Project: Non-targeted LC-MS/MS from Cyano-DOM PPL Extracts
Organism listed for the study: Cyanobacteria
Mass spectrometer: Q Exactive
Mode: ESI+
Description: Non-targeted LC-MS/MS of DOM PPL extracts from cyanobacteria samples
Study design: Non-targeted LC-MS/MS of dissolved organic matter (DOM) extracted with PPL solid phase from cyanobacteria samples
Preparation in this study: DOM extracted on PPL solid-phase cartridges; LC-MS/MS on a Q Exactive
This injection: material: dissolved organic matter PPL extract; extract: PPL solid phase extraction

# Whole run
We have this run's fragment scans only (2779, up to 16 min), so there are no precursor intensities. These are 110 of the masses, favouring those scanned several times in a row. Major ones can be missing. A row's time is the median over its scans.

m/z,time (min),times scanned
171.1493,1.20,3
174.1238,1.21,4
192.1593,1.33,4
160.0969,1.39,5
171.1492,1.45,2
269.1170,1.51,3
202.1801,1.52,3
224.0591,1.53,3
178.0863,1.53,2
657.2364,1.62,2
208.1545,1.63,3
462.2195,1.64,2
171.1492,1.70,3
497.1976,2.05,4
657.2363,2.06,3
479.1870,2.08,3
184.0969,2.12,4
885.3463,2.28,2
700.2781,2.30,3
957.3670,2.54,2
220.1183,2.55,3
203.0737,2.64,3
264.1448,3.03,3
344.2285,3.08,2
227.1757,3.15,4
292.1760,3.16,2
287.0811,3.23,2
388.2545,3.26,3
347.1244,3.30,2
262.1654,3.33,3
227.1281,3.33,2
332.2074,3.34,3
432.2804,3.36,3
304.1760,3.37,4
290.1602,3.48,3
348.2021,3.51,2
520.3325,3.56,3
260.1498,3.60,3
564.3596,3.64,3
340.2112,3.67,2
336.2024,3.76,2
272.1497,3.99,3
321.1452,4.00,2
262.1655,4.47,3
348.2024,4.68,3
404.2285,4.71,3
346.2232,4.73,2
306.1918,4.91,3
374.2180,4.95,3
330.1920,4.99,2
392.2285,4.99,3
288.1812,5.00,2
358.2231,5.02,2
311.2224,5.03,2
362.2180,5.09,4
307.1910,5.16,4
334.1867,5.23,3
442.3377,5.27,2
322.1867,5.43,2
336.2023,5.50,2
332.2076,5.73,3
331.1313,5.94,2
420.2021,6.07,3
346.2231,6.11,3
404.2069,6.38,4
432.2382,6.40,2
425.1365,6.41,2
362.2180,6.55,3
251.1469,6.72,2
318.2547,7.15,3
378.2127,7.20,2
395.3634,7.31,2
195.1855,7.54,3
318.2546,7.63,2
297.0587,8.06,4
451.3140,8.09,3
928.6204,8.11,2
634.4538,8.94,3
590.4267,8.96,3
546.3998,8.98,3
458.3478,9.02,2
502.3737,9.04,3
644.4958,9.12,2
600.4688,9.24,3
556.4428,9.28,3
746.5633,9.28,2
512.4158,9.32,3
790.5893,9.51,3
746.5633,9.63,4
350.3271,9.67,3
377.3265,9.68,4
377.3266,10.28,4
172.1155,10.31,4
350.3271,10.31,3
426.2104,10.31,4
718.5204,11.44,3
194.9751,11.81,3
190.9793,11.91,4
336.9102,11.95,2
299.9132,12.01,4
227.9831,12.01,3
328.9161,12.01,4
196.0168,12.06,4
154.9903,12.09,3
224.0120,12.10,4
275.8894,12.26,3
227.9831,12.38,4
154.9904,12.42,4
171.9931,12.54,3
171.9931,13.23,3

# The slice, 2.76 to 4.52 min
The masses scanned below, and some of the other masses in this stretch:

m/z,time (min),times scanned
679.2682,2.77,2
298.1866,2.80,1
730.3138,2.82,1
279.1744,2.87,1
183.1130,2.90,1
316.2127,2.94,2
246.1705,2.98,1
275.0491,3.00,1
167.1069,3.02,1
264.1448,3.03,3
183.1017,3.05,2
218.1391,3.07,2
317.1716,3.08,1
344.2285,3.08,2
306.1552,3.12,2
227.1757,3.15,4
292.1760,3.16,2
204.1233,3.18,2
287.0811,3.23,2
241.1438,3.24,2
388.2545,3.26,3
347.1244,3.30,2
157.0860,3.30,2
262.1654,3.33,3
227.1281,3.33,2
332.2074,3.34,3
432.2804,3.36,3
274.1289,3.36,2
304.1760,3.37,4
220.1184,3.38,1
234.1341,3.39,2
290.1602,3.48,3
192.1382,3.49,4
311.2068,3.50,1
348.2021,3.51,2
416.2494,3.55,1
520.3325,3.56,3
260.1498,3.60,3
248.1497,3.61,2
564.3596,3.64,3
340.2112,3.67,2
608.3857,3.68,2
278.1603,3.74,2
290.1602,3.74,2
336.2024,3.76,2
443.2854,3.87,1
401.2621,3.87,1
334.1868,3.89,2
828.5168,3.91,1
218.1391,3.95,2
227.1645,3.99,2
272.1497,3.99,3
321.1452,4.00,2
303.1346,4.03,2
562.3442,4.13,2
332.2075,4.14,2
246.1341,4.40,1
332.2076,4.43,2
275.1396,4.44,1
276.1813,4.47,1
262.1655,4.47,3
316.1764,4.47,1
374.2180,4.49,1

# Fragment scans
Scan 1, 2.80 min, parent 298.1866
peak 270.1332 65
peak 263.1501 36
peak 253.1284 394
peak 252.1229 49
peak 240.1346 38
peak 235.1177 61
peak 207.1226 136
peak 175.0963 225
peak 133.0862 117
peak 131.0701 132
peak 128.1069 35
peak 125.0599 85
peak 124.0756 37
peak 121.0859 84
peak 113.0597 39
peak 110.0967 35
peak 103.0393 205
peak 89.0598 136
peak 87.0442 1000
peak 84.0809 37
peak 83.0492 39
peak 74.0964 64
C12H28NO7+; most likely C12H24O7 as [M+NH4]+. No structure assigned. This scan alone may not settle the call.
Ranked candidates for C12H24O7 [M+NH4]+:
  O=CCOCCOCCOCCOCCOCCO: 0.16
  1,4,7,10,13,16-hexaoxacyclooctadecan-2-ol, OC1COCCOCCOCCOCCOCCO1: 0.05
  other: 0.79
Fragment ions:
  87.0442 C4H7O2+
  89.0598 C4H9O2+
  103.0393 C4H7O3+
  121.0859 C5H13O3+
  125.0599 C7H9O2+
  131.0701 C6H11O3+
  133.0862 C6H13O3+
  207.1226 C9H19O5+ (C3H9NO2 lost)
  235.1177 C10H19O6+
  253.1284 C10H21O7+ (C2H7N lost)

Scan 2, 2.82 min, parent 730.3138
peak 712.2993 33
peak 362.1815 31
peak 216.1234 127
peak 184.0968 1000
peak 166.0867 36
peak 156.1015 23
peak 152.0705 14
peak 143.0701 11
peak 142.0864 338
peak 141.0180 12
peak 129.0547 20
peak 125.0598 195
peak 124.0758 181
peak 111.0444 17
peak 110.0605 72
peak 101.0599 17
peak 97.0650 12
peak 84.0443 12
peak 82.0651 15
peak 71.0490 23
C30H52NO19+; most likely C30H51NO19 as [M+H]+. No structure assigned. Likely class: Organooxygen compounds.
Fragment ions:
  110.0605 C6H8NO+
  124.0758 C7H10NO+
  125.0598 C7H9O2+
  142.0864 C7H12NO2+
  184.0968 C9H14NO3+
  216.1234 C10H18NO4+

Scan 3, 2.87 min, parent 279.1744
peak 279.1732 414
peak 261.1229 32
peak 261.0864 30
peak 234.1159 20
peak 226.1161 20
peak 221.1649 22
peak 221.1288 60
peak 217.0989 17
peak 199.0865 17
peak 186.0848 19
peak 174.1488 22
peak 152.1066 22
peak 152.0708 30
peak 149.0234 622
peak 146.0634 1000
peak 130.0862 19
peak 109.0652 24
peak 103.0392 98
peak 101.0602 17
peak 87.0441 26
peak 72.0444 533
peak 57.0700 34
By mass alone: 103.0392 C4H7O3+, 72.0444 C3H6NO+. Candidate ion formulas, none certain: C12H27N2O3S+ 0.16. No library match.

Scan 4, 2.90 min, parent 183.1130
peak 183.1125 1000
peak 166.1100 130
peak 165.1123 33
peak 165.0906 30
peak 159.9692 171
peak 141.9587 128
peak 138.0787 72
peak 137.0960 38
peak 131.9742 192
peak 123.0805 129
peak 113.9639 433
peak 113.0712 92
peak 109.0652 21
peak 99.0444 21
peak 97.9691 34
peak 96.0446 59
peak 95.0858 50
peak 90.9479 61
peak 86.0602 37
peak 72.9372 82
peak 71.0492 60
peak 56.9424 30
Likely inorganic or metal-containing ion.

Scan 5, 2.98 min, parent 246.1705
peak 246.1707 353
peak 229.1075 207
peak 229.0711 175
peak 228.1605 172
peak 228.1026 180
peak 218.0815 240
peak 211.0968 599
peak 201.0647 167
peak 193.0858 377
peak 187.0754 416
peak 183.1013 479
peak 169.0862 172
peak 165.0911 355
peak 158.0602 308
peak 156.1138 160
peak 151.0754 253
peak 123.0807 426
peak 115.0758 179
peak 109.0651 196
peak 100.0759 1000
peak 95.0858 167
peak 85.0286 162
The ion is C12H24NO4+. This scan alone may not settle the call.
Fragment ions:
  85.0286 C4H5O2+
  95.0858 C7H11+
  109.0651 C7H9O+
  115.0758 C6H11O2+
  123.0807 C8H11O+
  151.0754 C9H11O2+
  165.0911 C10H13O2+
  169.0862 C9H13O3+
  183.1013 C10H15O3+
  228.1605 C12H22NO3+ (H2O lost)
  246.1707 precursor

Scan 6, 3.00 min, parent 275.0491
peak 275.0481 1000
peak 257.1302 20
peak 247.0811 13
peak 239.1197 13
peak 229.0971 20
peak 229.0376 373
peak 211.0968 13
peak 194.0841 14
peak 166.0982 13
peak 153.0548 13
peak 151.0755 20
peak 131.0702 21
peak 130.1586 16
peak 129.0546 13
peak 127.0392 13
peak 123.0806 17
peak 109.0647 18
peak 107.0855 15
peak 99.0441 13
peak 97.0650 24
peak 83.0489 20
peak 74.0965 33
Ion formula probably C13H11N2O3S+. This scan alone may not settle the call.

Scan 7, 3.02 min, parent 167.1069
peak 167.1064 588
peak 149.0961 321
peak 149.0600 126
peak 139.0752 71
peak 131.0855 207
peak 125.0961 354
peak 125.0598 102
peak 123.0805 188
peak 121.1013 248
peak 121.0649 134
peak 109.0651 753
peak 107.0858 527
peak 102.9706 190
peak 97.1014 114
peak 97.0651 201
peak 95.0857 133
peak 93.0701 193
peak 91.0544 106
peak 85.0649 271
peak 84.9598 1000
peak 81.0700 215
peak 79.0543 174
The ion is C10H15O2+.
Fragment ions:
  79.0543 C6H7+ (C4H8O2 lost)
  81.0700 C6H9+ (C4H6O2 lost)
  85.0649 C5H9O+ (C5H6O lost)
  91.0544 C7H7+ (C3H8O2 lost)
  93.0701 C7H9+ (C3H6O2 lost)
  95.0857 C7H11+ (C3H4O2 lost)
  97.0651 C6H9O+ (C4H6O lost)
  97.1014 C7H13+ (C3H2O2 lost)
  107.0858 C8H11+ (C2H4O2 lost)
  109.0651 C7H9O+ (C3H6O lost)
  121.0649 C8H9O+ (C2H6O lost)
  121.1013 C9H13+ (CH2O2 lost)
  123.0805 C8H11O+ (C2H4O lost)
  125.0598 C7H9O2+ (C3H6 lost)
  125.0961 C8H13O+ (C2H2O lost)
  131.0855 C10H11+ (2 H2O lost)
  139.0752 C8H11O2+ (C2H4 lost)
  149.0961 C10H13O+ (H2O lost)
  167.1064 precursor

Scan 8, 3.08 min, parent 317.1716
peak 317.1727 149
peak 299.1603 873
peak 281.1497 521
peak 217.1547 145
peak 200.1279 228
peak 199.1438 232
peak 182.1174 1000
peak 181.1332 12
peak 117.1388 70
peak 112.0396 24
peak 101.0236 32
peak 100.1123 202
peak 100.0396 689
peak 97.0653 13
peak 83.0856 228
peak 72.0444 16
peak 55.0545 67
Likely O=C(O)CCC(=O)NCCCCCCNC(=O)CCC(=O)O (C14H24N2O6, [M+H]+). Likely class: Carboxylic acids and derivatives.
Ranked candidates for C14H24N2O6 [M+H]+:
  O=C(O)CCC(=O)NCCCCCCNC(=O)CCC(=O)O: 0.71
  other: 0.29
Fragment ions:
  55.0545 C4H7+
  83.0856 C6H11+
  100.0396 C4H6NO2+
  100.1123 C6H14N+
  117.1388 C6H17N2+
  182.1174 C10H16NO2+
  199.1438 C10H19N2O2+
  200.1279 C10H18NO3+
  217.1547 C10H21N2O3+
  281.1497 C14H21N2O4+ (2 H2O lost)
  299.1603 C14H23N2O5+ (H2O lost)
  317.1727 precursor

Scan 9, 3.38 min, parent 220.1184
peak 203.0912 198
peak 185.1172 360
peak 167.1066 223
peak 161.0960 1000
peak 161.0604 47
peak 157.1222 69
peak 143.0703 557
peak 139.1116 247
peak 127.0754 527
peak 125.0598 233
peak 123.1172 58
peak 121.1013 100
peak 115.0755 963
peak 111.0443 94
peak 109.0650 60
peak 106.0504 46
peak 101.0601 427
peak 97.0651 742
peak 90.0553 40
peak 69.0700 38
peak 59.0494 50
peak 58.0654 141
C9H18NO5+; most likely C9H14O5 as [M+NH4]+. No structure assigned.
Fragment ions:
  59.0494 C3H7O+
  97.0651 C6H9O+
  101.0601 C5H9O2+
  109.0650 C7H9O+
  111.0443 C6H7O2+
  115.0755 C6H11O2+
  125.0598 C7H9O2+
  127.0754 C7H11O2+ (C2H7NO3 lost)
  143.0703 C7H11O3+ (C2H7NO2 lost)
  203.0912 C9H15O5+ (NH3 lost)

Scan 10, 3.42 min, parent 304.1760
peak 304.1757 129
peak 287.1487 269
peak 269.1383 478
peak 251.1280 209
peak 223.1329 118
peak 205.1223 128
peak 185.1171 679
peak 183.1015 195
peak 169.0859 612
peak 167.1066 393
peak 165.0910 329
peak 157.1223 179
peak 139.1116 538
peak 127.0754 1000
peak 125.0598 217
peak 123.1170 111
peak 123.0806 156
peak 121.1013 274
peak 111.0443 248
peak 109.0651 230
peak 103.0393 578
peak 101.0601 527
C14H26NO6+; most likely C14H22O6 as [M+NH4]+. No structure assigned.
Fragment ions:
  101.0601 C5H9O2+
  103.0393 C4H7O3+
  109.0651 C7H9O+
  111.0443 C6H7O2+
  121.1013 C9H13+
  123.0806 C8H11O+
  123.1170 C9H15+
  125.0598 C7H9O2+
  127.0754 C7H11O2+
  139.1116 C9H15O+
  157.1223 C9H17O2+
  165.0910 C10H13O2+
  167.1066 C10H15O2+
  169.0859 C9H13O3+
  183.1015 C10H15O3+
  185.1171 C10H17O3+
  205.1223 C13H17O2+
  223.1329 C13H19O3+
  251.1280 C14H19O4+ (2 H2O + NH3 lost)
  269.1383 C14H21O5+ (H2O + NH3 lost)
  287.1487 C14H23O6+ (NH3 lost)
  304.1757 precursor

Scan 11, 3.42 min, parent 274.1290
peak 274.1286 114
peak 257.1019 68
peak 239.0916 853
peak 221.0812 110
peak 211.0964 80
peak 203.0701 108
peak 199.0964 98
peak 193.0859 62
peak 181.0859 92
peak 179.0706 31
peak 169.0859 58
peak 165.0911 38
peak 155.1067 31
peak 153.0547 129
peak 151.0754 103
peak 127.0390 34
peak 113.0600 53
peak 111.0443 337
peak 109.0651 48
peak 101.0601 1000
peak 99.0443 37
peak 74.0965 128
The ion is C12H20NO6+.
Fragment ions:
  101.0601 C5H9O2+
  109.0651 C7H9O+
  111.0443 C6H7O2+
  113.0600 C6H9O2+
  151.0754 C9H11O2+
  153.0547 C8H9O3+
  169.0859 C9H13O3+
  181.0859 C10H13O3+ (C2H7NO3 lost)
  193.0859 C11H13O3+
  199.0964 C10H15O4+ (C2H5NO2 lost)
  203.0701 C12H11O3+
  211.0964 C11H15O4+ (CH5NO2 lost)
  221.0812 C12H13O4+ (2 H2O + NH3 lost)
  239.0916 C12H15O5+ (H2O + NH3 lost)
  257.1019 C12H17O6+ (NH3 lost)
  274.1286 precursor

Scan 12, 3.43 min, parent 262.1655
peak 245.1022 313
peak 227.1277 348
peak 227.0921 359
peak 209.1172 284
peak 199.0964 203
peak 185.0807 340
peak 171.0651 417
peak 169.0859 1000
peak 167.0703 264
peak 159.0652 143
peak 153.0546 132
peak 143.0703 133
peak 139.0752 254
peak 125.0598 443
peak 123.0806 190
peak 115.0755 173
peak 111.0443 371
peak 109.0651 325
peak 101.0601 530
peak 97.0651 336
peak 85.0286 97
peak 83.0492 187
C12H24NO5+; most likely C12H20O5 as [M+NH4]+. No structure assigned.
Fragment ions:
  83.0492 C5H7O+
  85.0286 C4H5O2+
  97.0651 C6H9O+
  101.0601 C5H9O2+
  109.0651 C7H9O+
  111.0443 C6H7O2+
  115.0755 C6H11O2+
  123.0806 C8H11O+
  125.0598 C7H9O2+
  139.0752 C8H11O2+
  143.0703 C7H11O3+
  159.0652 C7H11O4+
  167.0703 C9H11O3+
  169.0859 C9H13O3+
  185.0807 C9H13O4+
  199.0964 C10H15O4+
  209.1172 C12H17O3+ (2 H2O + NH3 lost)
  227.1277 C12H19O4+ (H2O + NH3 lost)

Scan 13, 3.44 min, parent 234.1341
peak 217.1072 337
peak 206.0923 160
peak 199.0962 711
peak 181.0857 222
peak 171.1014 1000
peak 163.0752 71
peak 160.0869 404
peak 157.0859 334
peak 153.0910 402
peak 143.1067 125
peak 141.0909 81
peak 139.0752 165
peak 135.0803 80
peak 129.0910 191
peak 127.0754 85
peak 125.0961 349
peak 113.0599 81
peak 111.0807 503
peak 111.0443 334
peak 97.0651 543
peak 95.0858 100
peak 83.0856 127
C10H20NO5+; most likely C10H16O5 as [M+NH4]+. No structure assigned.
Fragment ions:
  83.0856 C6H11+
  95.0858 C7H11+
  97.0651 C6H9O+
  111.0443 C6H7O2+
  111.0807 C7H11O+
  113.0599 C6H9O2+
  125.0961 C8H13O+
  127.0754 C7H11O2+
  129.0910 C7H13O2+
  135.0803 C9H11O+
  139.0752 C8H11O2+
  141.0909 C8H13O2+ (C2H7NO3 lost)
  143.1067 C8H15O2+ (C2H5NO3 lost)
  153.0910 C9H13O2+
  157.0859 C8H13O3+ (C2H7NO2 lost)
  163.0752 C10H11O2+
  171.1014 C9H15O3+ (CH5NO2 lost)
  181.0857 C10H13O3+ (2 H2O + NH3 lost)
  199.0962 C10H15O4+ (H2O + NH3 lost)
  217.1072 C10H17O5+ (NH3 lost)

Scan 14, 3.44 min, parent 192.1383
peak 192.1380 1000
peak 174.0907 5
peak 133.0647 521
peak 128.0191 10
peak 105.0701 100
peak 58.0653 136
The ion is C12H18NO+.
Fragment ions:
  58.0653 C3H8N+
  105.0701 C8H9+ (C4H9NO lost)
  133.0647 C9H9O+ (C3H9N lost)
  192.1380 precursor

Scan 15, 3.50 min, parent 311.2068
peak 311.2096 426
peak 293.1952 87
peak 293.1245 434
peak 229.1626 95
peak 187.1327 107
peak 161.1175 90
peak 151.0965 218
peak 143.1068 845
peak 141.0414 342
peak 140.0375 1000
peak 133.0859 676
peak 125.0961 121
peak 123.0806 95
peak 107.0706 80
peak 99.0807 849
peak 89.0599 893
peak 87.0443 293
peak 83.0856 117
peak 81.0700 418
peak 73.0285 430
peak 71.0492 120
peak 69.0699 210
C14H31O7+; most likely C14H30O7 as [M+H]+. No structure assigned.
Ranked candidates for C14H30O7 [M+H]+:
  CCC(CO)(COCCO)COCCOCCOCCO (in silico): 0.13
  CCC(CO)(CO)COCCOCCOCCOCCO: 0.04
  other: 0.83
Fragment ions:
  69.0699 C5H9+
  71.0492 C4H7O+
  73.0285 C3H5O2+
  81.0700 C6H9+
  83.0856 C6H11+
  87.0443 C4H7O2+
  89.0599 C4H9O2+
  99.0807 C6H11O+
  107.0706 C4H11O3+
  123.0806 C8H11O+
  125.0961 C8H13O+
  133.0859 C6H13O3+
  143.1068 C8H15O2+
  151.0965 C6H15O4+
  161.1175 C8H17O3+
  293.1952 C14H29O6+ (H2O lost)
  311.2096 precursor

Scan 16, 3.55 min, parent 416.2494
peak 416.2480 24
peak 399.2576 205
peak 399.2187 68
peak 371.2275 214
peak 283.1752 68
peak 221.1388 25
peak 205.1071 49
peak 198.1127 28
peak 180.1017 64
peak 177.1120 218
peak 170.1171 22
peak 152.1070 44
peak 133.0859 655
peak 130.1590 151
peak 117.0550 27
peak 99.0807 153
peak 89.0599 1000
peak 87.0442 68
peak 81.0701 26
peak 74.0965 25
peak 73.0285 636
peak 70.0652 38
C17H38NO10+; most likely C17H34O10 as [M+NH4]+. No structure assigned. Likely class: Carboxylic acids and derivatives.
Ranked candidates for C17H34O10 [M+NH4]+:
  O=COCCOCCOCCOCCOCCOCCOCCOCCO (in silico): 0.21
  other: 0.79
Fragment ions:
  73.0285 C3H5O2+
  87.0442 C4H7O2+
  89.0599 C4H9O2+
  99.0807 C6H11O+
  133.0859 C6H13O3+
  152.1070 C9H14NO+
  177.1120 C8H17O4+
  180.1017 C10H14NO2+
  205.1071 C9H17O5+
  283.1752 C12H27O7+
  371.2275 C16H35O9+ (CH3NO lost)
  416.2480 precursor

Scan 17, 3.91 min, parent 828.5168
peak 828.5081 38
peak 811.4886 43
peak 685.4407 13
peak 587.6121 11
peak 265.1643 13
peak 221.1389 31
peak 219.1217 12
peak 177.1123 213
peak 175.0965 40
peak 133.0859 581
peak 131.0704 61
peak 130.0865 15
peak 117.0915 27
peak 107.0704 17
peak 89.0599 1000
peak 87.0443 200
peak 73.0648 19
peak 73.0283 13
Likely OCCOCCOCCOCCOCCOCCOCCOCCOCCOCCOCCOCCOCCOCCOCCOCCOCCOCCO (C36H74O19, [M+NH4]+). Likely class: Organooxygen compounds.
Ranked candidates for C36H74O19 [M+NH4]+:
  OCCOCCOCCOCCOCCOCCOCCOCCOCCOCCOCCOCCOCCOCCOCCOCCOCCOCCO: 0.70
  other: 0.30
Fragment ions:
  87.0443 C4H7O2+
  89.0599 C4H9O2+
  131.0704 C6H11O3+
  133.0859 C6H13O3+
  175.0965 C8H15O4+
  177.1123 C8H17O4+
  811.4886 C36H75O19+ (NH3 lost)
  828.5081 precursor

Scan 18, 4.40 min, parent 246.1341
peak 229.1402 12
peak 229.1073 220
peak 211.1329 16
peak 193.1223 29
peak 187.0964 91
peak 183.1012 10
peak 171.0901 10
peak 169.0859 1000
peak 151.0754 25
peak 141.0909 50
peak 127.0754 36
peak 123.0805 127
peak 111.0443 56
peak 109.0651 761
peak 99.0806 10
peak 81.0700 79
The ion is C11H20NO5+.
Fragment ions:
  81.0700 C6H9+
  109.0651 C7H9O+
  111.0443 C6H7O2+
  123.0805 C8H11O+
  141.0909 C8H13O2+
  169.0859 C9H13O3+ (C2H7NO2 lost)
  187.0964 C9H15O4+ (C2H5NO lost)
  229.1073 C11H17O5+ (NH3 lost)

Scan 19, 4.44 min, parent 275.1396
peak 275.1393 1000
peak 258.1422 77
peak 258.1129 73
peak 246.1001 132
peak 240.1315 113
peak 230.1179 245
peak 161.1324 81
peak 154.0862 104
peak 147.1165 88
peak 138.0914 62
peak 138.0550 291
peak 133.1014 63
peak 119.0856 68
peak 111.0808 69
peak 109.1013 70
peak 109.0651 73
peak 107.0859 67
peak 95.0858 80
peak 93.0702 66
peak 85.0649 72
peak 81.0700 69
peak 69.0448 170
C15H19N2O3+; most likely C15H18N2O3 as [M+H]+. No structure assigned.
Fragment ions:
  69.0448 C3H5N2+
  81.0700 C6H9+
  85.0649 C5H9O+
  93.0702 C7H9+
  95.0858 C7H11+
  107.0859 C8H11+
  109.0651 C7H9O+
  109.1013 C8H13+
  111.0808 C7H11O+
  119.0856 C9H11+
  133.1014 C10H13+
  138.0550 C7H8NO2+
  138.0914 C8H12NO+
  147.1165 C11H15+
  154.0862 C8H12NO2+
  161.1324 C12H17+
  230.1179 C14H16NO2+ (CH3NO lost)
  246.1001 C13H14N2O3+•
  258.1129 C15H16NO3+ (NH3 lost)
  275.1393 precursor

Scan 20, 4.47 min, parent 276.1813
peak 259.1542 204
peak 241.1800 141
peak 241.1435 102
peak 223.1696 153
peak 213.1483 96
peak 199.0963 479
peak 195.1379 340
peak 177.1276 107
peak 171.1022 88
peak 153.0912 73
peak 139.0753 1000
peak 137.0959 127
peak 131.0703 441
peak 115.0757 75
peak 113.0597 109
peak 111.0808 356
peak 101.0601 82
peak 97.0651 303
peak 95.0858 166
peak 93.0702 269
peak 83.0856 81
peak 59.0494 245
The ion is C13H26NO5+.
Fragment ions:
  59.0494 C3H7O+
  83.0856 C6H11+
  93.0702 C7H9+
  95.0858 C7H11+
  97.0651 C6H9O+
  101.0601 C5H9O2+
  111.0808 C7H11O+
  113.0597 C6H9O2+
  115.0757 C6H11O2+
  131.0703 C6H11O3+
  137.0959 C9H13O+
  139.0753 C8H11O2+
  171.1022 C9H15O3+
  177.1276 C12H17O+
  195.1379 C12H19O2+
  199.0963 C10H15O4+
  213.1483 C12H21O3+ (CH5NO2 lost)
  241.1435 C13H21O4+ (H2O + NH3 lost)
  259.1542 C13H23O5+ (NH3 lost)

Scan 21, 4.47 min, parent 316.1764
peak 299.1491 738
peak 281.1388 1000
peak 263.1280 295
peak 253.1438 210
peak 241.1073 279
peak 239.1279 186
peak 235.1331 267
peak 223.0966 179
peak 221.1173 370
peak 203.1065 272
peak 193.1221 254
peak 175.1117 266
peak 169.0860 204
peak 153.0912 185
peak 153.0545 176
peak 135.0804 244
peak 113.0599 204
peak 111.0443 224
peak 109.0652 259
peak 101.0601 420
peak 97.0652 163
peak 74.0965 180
The ion is C15H26NO6+.
Fragment ions:
  97.0652 C6H9O+
  101.0601 C5H9O2+
  109.0652 C7H9O+
  111.0443 C6H7O2+
  113.0599 C6H9O2+
  135.0804 C9H11O+
  153.0545 C8H9O3+
  153.0912 C9H13O2+
  169.0860 C9H13O3+
  175.1117 C12H15O+
  193.1221 C12H17O2+
  203.1065 C13H15O2+
  221.1173 C13H17O3+
  223.0966 C12H15O4+
  235.1331 C14H19O3+
  239.1279 C13H19O4+ (C2H7NO2 lost)
  241.1073 C12H17O5+ (C3H9NO lost)
  253.1438 C14H21O4+ (CH5NO2 lost)
  263.1280 C15H19O4+ (2 H2O + NH3 lost)
  281.1388 C15H21O5+ (H2O + NH3 lost)
  299.1491 C15H23O6+ (NH3 lost)

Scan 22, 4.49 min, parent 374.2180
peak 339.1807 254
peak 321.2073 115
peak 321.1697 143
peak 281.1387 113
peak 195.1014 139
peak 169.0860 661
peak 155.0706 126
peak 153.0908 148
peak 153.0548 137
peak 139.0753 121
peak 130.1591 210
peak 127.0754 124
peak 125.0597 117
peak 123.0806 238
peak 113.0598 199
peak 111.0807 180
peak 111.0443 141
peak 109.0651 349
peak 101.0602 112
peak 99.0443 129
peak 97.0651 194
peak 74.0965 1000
The ion is C18H32NO7+.
Fragment ions:
  97.0651 C6H9O+
  99.0443 C5H7O2+
  101.0602 C5H9O2+
  109.0651 C7H9O+
  111.0443 C6H7O2+
  111.0807 C7H11O+
  113.0598 C6H9O2+
  123.0806 C8H11O+
  125.0597 C7H9O2+
  127.0754 C7H11O2+
  139.0753 C8H11O2+
  153.0548 C8H9O3+
  153.0908 C9H13O2+
  155.0706 C8H11O3+
  169.0860 C9H13O3+
  195.1014 C11H15O3+
  281.1387 C15H21O5+
  321.1697 C18H25O5+ (2 H2O + NH3 lost)
  339.1807 C18H27O6+ (H2O + NH3 lost)

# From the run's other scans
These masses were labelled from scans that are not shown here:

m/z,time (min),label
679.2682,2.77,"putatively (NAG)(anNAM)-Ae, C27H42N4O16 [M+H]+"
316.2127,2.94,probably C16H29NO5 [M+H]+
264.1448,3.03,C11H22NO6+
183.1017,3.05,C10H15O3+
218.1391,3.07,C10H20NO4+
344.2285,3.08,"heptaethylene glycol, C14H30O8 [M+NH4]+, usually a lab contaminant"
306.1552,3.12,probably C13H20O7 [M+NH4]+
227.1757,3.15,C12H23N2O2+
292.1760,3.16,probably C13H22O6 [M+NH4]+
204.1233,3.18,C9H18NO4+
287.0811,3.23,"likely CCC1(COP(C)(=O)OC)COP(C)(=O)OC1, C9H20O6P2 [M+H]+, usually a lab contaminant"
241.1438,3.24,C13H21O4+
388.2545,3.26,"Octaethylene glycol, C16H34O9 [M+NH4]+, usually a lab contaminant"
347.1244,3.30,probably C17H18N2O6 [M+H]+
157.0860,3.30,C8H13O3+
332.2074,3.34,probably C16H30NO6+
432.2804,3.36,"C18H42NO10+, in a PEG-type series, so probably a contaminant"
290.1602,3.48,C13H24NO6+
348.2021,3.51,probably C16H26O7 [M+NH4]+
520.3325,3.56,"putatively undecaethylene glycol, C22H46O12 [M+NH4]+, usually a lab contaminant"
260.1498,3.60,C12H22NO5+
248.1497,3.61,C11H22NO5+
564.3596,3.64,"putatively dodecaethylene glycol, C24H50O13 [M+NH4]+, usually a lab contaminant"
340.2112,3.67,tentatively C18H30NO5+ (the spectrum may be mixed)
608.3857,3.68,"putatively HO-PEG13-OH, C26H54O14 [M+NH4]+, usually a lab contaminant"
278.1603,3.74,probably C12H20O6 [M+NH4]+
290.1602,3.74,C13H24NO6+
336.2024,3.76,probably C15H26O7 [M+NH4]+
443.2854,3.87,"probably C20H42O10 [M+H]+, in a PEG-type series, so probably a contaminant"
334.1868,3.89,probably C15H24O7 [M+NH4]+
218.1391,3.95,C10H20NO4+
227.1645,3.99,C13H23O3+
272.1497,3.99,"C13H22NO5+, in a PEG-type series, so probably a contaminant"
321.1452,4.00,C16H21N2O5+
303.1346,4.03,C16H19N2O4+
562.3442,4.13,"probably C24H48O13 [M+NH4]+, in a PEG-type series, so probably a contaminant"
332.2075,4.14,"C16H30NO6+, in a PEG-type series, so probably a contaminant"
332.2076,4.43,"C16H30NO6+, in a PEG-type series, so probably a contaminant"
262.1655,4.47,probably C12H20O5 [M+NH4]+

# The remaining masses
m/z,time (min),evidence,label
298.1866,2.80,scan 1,probably C12H24O7 [M+NH4]+
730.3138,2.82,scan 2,probably C30H51NO19 [M+H]+
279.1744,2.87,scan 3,unknown
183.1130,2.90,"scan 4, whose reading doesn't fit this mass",unknown
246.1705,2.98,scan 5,probably C12H24NO4+
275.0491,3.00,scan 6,tentatively C13H11N2O3S+
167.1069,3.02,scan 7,C10H15O2+
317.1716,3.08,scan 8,"likely O=C(O)CCC(=O)NCCCCCCNC(=O)CCC(=O)O, C14H24N2O6 [M+H]+, usually a lab contaminant"
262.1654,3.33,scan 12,probably C12H20O5 [M+NH4]+
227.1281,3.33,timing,probably [M+H-H2O]+ of the molecule that gives 262.1654 (C12H20O5)
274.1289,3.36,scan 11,C12H20NO6+
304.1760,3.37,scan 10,probably C14H22O6 [M+NH4]+
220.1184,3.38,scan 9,probably C9H14O5 [M+NH4]+
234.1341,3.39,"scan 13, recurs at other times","probably C10H16O5 [M+NH4]+ (perhaps background, or a peak's tail)"
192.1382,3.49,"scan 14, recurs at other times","C12H18NO+ (perhaps background, or a peak's tail)"
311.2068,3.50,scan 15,"probably C14H30O7 [M+H]+, in a PEG-type series, so probably a contaminant"
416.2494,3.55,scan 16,"probably C17H34O10 [M+NH4]+, in a PEG-type series, so probably a contaminant"
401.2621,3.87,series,"probably an ethoxylated polymer, in a series 44.026 Da apart in neutral mass"
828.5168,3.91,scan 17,"likely OCCOCCOCCOCCOCCOCCOCCOCCOCCOCCOCCOCCOCCOCCOCCOCCOCCOCCO, C36H74O19 [M+NH4]+, usually a lab contaminant"
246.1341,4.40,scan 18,C11H20NO5+
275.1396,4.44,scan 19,probably C15H18N2O3 [M+H]+
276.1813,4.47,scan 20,C13H26NO5+
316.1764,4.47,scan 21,"C15H26NO6+, in a PEG-type series, so probably a contaminant"
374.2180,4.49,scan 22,C18H32NO7+

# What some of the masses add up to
- At 3.33 min, 2 masses probably come from one molecule, C12H20O5: 262.1654 [M+NH4]+ and 227.1281 [M+H-H2O]+.